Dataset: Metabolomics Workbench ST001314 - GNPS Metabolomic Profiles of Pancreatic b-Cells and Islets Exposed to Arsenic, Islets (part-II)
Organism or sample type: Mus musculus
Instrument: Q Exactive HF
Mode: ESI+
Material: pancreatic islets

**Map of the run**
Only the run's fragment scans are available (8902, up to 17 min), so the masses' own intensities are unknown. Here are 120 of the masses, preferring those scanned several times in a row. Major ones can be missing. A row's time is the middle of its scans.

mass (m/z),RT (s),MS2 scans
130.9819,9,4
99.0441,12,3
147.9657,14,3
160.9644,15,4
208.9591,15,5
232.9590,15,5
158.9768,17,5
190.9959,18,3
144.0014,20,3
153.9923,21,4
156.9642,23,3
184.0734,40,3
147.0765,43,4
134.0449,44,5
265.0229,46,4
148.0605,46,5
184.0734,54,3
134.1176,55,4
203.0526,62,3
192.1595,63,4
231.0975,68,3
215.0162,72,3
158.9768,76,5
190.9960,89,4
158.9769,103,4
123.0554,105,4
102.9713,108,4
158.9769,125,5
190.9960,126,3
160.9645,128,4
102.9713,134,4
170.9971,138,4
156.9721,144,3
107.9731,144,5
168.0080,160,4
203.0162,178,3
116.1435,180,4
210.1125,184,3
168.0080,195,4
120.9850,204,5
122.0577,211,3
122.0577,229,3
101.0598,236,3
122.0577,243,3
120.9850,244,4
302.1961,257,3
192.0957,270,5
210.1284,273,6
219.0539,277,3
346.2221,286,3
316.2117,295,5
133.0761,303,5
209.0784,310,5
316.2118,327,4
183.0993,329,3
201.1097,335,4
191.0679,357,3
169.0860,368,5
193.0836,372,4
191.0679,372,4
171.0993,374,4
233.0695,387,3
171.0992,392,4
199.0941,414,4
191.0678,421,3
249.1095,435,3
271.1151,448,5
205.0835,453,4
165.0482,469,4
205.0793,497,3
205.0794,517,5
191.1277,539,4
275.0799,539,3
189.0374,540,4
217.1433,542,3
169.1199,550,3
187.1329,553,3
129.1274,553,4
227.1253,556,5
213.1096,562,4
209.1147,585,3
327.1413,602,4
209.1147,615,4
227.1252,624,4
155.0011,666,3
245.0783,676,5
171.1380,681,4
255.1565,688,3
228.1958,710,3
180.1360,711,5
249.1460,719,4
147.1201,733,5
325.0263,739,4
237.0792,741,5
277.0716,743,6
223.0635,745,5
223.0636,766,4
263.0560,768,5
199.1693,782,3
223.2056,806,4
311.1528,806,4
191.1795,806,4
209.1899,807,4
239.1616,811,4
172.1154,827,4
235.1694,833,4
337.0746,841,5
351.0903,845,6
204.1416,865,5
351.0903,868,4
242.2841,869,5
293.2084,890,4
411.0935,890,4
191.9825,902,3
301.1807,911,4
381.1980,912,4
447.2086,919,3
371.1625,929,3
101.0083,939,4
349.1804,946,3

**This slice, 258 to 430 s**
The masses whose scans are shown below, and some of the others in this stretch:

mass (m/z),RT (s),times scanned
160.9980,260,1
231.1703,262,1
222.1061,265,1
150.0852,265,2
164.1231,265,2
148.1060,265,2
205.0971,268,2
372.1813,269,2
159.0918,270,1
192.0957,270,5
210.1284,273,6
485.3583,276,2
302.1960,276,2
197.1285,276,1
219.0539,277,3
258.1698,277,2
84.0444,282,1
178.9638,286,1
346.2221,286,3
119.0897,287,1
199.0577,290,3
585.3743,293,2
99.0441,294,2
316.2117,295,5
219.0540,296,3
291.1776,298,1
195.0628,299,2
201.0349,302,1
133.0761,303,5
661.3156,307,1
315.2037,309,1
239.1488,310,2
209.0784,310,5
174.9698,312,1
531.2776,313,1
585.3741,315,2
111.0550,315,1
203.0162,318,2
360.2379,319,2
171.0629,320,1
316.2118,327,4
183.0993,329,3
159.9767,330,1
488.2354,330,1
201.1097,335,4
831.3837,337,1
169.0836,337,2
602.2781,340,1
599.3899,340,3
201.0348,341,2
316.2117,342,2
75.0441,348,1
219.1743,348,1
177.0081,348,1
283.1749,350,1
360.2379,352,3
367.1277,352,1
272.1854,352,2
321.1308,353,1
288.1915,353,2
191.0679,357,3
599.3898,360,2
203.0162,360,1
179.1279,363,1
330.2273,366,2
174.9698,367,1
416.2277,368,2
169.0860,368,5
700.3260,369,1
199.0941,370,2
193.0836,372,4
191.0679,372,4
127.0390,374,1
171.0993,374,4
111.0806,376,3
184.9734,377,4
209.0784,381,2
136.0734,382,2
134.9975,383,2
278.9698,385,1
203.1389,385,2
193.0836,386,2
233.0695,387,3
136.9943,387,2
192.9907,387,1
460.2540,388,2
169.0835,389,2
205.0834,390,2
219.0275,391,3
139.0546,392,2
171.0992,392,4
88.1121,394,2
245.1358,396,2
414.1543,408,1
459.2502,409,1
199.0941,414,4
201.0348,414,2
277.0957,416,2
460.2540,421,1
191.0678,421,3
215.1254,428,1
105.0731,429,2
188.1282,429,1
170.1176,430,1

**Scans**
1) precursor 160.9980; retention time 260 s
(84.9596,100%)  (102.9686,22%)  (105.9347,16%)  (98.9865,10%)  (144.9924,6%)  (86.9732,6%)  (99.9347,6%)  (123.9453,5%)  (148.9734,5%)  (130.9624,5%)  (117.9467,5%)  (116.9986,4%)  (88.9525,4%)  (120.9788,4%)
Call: Reads as inorganic or metal-containing ion. (p = 0.80)

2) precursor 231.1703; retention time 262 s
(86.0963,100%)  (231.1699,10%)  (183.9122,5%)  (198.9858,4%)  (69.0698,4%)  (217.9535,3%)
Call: Ion formula probably C11H23N2O3+. The call may need more than this one scan. (p = 0.81).
Ranked candidates for C11H22N2O3 [M+H]+:
- H-Ile-Val-OH, CCC(C)C(N)C(=O)NC(C(=O)O)C(C)C (0.38)
- Leucylvaline, CC(C)CC(N)C(=O)NC(C(=O)O)C(C)C (0.05)
- not listed (0.57)
Assigned peaks:
- 231.1699 C11H23N2O3+ precursor
- 86.0963 C5H12N+

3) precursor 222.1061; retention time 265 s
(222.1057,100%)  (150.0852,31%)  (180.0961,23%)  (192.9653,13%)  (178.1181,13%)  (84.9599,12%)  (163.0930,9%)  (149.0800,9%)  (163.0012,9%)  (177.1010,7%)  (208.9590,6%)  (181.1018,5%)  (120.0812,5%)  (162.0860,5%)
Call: Precursor loses C2H2O to 180.0961, C2H4O2 to 162.0860. No confident formula. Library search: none.

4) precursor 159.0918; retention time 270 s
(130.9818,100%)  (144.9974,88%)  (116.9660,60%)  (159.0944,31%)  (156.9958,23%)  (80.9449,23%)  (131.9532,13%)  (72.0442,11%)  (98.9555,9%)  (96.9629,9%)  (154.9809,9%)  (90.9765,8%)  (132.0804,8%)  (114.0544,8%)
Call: Ion formula probably C10H11N2+. The call may need more than this one scan.

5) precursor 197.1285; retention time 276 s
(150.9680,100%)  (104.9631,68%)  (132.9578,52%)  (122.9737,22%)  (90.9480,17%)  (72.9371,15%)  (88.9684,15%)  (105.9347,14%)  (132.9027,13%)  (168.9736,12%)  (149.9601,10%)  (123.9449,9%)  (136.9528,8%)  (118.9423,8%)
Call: Ion formula probably C10H17N2O2+. The call may need more than this one scan. Much of the strong signal is not assigned to this ion.

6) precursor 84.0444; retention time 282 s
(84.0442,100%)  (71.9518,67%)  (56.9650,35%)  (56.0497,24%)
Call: The ion is C4H6NO+. Another ion of the same compound would help confirm this.

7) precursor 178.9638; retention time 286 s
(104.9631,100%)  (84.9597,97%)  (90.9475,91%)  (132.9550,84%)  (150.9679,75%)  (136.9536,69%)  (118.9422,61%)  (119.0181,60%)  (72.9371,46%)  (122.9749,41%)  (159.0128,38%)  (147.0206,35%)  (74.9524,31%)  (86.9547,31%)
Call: Reads as inorganic or metal-containing ion. (p = 0.80)

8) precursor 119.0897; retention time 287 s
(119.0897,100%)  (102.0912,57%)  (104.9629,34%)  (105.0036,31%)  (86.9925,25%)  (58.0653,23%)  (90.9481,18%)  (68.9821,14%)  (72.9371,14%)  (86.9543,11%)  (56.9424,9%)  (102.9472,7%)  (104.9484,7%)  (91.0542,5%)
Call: No confident formula. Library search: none.

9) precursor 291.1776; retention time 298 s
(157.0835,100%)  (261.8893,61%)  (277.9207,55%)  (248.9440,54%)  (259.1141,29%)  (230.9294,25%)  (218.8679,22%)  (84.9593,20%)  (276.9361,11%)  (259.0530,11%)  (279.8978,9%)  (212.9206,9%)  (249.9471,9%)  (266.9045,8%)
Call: The ion is C12H28NaO6+. Much of the strong signal is not assigned to this ion.

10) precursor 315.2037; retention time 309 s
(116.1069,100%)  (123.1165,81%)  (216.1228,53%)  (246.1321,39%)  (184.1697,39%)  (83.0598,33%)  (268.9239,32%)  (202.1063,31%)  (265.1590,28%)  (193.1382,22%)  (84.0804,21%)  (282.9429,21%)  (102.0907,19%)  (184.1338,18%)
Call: No confident formula. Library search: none.

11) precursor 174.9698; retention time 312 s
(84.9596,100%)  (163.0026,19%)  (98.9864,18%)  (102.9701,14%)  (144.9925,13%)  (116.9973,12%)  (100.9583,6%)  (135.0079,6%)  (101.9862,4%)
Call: Reads as inorganic or metal-containing ion. (p = 0.80)

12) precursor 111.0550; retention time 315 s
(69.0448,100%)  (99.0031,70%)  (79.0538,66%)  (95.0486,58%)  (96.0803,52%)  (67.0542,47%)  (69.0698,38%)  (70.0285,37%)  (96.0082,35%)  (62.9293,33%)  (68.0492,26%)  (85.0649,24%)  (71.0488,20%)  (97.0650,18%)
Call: Precursor loses C2H2O to 69.0448, HNCO to 68.0492. No confident formula. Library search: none.

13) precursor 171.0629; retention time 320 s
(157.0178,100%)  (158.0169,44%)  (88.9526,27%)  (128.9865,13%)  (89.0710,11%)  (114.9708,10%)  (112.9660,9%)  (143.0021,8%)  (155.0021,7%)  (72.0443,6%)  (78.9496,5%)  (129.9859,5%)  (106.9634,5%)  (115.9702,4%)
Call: Ion formula probably C6H12NaO4+. The call may need more than this one scan. Much of the strong signal is not assigned to this ion.

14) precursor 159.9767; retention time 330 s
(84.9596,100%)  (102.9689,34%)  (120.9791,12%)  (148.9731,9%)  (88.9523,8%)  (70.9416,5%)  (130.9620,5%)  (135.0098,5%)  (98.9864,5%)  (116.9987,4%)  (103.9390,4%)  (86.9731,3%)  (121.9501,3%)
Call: Reads as inorganic or metal-containing ion. (p = 0.80)

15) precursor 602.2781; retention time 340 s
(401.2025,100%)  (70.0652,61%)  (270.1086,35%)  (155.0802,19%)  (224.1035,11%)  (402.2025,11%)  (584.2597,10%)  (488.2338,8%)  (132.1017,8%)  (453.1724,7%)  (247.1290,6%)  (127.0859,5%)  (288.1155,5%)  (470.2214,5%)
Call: No confident formula. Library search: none.

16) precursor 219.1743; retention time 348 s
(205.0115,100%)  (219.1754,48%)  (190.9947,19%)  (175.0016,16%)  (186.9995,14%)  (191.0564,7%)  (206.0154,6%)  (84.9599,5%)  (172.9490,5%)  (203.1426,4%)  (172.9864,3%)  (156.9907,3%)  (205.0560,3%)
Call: Ion formula probably C15H23O+. Much of the strong signal is not assigned to this ion.

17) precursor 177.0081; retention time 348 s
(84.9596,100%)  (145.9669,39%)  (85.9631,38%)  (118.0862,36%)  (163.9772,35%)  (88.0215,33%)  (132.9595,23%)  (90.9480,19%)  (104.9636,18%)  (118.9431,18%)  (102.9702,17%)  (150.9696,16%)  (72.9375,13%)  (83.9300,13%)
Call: Reads as inorganic or metal-containing ion. (p = 0.80)

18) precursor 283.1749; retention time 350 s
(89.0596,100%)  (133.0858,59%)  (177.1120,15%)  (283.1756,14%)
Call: Putatively Hexaethylene glycol (C12H26O7, [M+H]+): C(COCCOCCOCCO)OCCOCCO. Compound class: Organic oxygen compounds / Organooxygen compounds.
Assigned peaks:
- 283.1756 C12H27O7+ precursor
- 177.1120 C8H17O4+ (*CCOCCOCCOCCO)
- 133.0858 C6H13O3+ (*CCOCCOCCO)
- 89.0596 C4H9O2+ (*CCOCCO)

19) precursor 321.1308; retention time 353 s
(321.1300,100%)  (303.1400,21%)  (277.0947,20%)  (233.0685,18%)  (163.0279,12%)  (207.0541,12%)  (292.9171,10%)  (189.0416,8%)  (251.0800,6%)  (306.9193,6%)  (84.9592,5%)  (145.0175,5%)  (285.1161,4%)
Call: Appears at about the same time as scan 18, and the two masses fit one molecule, C12H26O7, as [M+H]+ there and [M+K]+ here. That would make the ion C12H26KO7+.

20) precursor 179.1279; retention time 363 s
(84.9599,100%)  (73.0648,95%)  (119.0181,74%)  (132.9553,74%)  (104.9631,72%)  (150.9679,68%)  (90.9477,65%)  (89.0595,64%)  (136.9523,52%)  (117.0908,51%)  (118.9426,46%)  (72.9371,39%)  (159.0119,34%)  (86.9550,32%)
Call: Ion formula probably C8H19O4+. The call may need more than this one scan. Much of the strong signal is not assigned to this ion.

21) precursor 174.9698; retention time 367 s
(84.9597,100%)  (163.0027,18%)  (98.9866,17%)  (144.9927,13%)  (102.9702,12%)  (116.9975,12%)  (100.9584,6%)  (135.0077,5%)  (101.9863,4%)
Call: Reads as inorganic or metal-containing ion. (p = 0.80)

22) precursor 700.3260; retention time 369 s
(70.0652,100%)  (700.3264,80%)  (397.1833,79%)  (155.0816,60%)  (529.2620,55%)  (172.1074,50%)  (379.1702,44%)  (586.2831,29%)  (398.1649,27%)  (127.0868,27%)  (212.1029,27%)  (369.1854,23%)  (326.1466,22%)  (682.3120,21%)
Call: No confident formula. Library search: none.

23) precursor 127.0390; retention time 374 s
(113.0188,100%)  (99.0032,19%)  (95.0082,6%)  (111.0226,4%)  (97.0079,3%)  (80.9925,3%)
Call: Ion formula probably C6H7O3+. Much of the strong signal is not assigned to this ion.

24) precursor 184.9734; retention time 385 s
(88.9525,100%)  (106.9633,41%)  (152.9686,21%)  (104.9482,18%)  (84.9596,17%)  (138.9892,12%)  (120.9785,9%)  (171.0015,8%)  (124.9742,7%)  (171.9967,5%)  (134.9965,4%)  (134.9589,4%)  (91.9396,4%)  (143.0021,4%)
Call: Reads as inorganic or metal-containing ion. (p = 0.80)

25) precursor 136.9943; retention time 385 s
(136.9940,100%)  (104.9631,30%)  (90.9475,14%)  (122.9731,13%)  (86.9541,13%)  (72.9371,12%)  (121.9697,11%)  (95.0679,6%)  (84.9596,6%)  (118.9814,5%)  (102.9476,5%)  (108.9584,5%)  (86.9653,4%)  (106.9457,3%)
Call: Reads as inorganic or metal-containing ion. (p = 0.80)

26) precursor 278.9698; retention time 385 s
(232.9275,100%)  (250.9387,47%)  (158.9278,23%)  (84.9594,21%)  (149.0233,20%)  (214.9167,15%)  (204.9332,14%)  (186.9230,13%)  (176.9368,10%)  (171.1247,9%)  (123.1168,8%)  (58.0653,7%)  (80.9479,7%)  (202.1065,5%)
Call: Reads as inorganic or metal-containing ion. (p = 0.80)

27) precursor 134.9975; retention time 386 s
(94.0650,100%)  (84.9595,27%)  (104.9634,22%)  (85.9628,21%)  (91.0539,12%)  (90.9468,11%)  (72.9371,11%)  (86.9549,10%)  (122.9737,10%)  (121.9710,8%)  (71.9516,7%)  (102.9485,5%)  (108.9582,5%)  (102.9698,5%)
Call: Reads as inorganic or metal-containing ion. (p = 0.80)

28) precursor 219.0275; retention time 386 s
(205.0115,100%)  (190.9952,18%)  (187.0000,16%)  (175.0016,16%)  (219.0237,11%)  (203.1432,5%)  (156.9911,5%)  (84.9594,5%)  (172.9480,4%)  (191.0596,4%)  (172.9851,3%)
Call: Precursor loses C2H4 to 190.9952, CH4O to 187.0000. No confident formula. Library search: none.

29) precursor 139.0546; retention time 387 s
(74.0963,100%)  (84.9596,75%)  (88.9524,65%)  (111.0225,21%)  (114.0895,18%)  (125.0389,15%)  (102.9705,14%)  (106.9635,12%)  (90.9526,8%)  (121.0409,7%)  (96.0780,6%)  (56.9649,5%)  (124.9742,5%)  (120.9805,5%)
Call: Precursor loses C2H4 to 111.0225. No confident formula. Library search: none.

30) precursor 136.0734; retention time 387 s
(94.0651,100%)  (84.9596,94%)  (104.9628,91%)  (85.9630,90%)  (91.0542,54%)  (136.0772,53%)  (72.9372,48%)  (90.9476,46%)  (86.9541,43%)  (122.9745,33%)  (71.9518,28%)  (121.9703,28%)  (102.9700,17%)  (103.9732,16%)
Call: Reads as inorganic or metal-containing ion. A better scan would help confirm this. (p = 0.78)

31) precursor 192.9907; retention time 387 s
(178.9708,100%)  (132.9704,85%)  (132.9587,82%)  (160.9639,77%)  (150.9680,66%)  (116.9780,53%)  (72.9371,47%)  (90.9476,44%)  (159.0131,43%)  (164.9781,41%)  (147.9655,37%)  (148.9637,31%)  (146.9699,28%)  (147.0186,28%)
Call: Reads as inorganic or metal-containing ion. (p = 0.80)

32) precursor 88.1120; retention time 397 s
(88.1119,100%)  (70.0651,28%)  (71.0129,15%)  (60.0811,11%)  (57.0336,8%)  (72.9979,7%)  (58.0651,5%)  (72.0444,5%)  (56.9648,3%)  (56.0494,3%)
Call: Likely formula C5H13N ([M+H]+, ion C5H14N+).

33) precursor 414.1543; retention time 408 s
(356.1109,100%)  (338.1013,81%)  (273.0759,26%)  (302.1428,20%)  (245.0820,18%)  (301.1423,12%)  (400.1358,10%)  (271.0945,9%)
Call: The ion is C22H24NO7+.

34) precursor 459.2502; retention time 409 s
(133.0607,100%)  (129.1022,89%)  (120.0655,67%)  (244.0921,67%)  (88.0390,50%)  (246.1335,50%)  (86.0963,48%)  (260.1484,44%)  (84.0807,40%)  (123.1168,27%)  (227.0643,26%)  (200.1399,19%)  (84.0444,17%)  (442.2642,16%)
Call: No confident formula. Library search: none.

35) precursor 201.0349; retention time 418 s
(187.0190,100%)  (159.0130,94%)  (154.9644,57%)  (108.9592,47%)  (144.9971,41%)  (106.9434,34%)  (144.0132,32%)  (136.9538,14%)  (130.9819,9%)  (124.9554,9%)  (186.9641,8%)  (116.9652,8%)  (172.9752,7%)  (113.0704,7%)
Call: No confident formula. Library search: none.

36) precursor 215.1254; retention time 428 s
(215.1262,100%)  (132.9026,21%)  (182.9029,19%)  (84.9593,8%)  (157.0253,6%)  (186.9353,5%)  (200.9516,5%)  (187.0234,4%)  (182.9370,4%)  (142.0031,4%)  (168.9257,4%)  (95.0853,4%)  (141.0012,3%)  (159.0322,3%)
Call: No confident formula. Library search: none.

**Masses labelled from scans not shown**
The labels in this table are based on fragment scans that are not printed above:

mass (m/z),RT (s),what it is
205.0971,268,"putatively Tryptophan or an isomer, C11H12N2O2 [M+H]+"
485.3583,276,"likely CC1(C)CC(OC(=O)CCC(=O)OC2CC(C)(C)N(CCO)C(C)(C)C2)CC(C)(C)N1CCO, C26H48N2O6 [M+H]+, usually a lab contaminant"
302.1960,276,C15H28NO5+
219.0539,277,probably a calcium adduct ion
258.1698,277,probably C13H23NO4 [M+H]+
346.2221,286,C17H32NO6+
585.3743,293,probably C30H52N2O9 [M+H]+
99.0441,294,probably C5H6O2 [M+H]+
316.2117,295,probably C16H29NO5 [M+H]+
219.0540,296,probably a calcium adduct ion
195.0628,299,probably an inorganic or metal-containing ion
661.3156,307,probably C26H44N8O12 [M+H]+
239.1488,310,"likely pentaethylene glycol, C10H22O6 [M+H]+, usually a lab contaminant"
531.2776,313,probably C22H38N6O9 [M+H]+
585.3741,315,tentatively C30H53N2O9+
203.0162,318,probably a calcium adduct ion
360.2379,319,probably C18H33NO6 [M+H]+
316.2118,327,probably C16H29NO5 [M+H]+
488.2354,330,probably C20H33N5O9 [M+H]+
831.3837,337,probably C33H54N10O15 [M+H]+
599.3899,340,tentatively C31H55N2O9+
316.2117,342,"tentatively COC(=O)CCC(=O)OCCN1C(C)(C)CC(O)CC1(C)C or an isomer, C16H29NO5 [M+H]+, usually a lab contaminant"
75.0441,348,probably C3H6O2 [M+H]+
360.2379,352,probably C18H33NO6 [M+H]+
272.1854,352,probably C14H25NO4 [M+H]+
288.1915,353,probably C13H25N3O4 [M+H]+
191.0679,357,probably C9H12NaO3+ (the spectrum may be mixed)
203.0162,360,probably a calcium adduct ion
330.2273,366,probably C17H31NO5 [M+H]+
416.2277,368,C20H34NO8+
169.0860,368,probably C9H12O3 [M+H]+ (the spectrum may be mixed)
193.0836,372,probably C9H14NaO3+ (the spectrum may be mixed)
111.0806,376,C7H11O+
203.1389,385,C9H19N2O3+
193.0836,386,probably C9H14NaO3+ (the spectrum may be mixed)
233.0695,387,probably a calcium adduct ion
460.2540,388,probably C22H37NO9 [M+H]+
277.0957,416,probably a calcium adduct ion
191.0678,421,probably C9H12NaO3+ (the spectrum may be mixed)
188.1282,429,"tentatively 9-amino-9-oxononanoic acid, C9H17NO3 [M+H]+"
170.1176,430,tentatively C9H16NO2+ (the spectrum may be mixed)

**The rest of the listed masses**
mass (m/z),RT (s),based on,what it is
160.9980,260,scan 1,probably an inorganic or metal-containing ion
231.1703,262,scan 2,tentatively C11H23N2O3+
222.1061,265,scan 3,not assigned
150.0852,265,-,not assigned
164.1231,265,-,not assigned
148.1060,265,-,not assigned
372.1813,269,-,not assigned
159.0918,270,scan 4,tentatively C10H11N2+
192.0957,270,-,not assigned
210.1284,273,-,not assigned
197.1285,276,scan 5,tentatively C10H17N2O2+ (the spectrum may be mixed)
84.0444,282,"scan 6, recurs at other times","probably C4H6NO+ (perhaps background, or a peak's tail)"
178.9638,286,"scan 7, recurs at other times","probably an inorganic or metal-containing ion (perhaps background, or a peak's tail)"
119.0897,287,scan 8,not assigned
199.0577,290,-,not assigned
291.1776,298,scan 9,probably C12H28NaO6+ (the spectrum may be mixed)
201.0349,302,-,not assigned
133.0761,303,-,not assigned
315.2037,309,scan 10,not assigned
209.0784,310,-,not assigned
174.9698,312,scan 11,probably an inorganic or metal-containing ion
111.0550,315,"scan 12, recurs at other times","not assigned (perhaps background, or a peak's tail)"
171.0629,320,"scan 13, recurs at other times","tentatively C6H12NaO4+ (the spectrum may be mixed) (perhaps background, or a peak's tail)"
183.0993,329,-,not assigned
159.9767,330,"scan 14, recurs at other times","probably an inorganic or metal-containing ion (perhaps background, or a peak's tail)"
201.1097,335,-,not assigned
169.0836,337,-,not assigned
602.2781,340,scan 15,not assigned
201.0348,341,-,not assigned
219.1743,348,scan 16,tentatively C15H23O+ (the spectrum may be mixed)
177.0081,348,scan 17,probably an inorganic or metal-containing ion
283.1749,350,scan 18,"putatively Hexaethylene glycol, C12H26O7 [M+H]+, usually a lab contaminant"
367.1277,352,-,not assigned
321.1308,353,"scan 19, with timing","probably [M+K]+ of the molecule that gives 283.1749 (putatively Hexaethylene glycol), usually a lab contaminant"
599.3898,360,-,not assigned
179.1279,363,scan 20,tentatively C8H19O4+ (the spectrum may be mixed)
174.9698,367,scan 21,probably an inorganic or metal-containing ion
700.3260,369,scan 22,not assigned
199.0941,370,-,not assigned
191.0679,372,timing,probably [M+Na]+ of the molecule that gives 169.0860 (C9H12O3)
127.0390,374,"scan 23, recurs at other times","tentatively C6H7O3+ (the spectrum may be mixed) (perhaps background, or a peak's tail)"
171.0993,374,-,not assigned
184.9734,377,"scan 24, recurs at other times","probably an inorganic or metal-containing ion (perhaps background, or a peak's tail)"
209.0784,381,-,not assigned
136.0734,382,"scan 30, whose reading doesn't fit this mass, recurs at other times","not assigned (perhaps background, or a peak's tail)"
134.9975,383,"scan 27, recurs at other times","probably an inorganic or metal-containing ion (perhaps background, or a peak's tail)"
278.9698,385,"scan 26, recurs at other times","probably an inorganic or metal-containing ion (perhaps background, or a peak's tail)"
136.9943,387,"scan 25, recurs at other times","probably an inorganic or metal-containing ion (perhaps background, or a peak's tail)"
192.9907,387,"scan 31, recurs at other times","probably an inorganic or metal-containing ion (perhaps background, or a peak's tail)"
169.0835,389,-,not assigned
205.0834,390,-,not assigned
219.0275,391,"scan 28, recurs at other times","not assigned (perhaps background, or a peak's tail)"
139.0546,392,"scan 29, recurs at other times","not assigned (perhaps background, or a peak's tail)"
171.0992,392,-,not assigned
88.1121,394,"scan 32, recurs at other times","probably C5H13N [M+H]+ (perhaps background, or a peak's tail)"
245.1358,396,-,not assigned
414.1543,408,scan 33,probably C22H24NO7+
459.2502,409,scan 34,not assigned
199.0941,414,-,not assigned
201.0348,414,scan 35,not assigned
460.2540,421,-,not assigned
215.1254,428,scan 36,not assigned
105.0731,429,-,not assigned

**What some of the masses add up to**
- At 350 s, 2 masses probably come from one molecule, putatively Hexaethylene glycol (C12H26O7), usually a lab contaminant: 283.1749 [M+H]+ and 321.1308 [M+K]+.
- At 368 s, 2 masses probably come from one molecule, C9H12O3: 169.0860 [M+H]+ and 191.0679 [M+Na]+.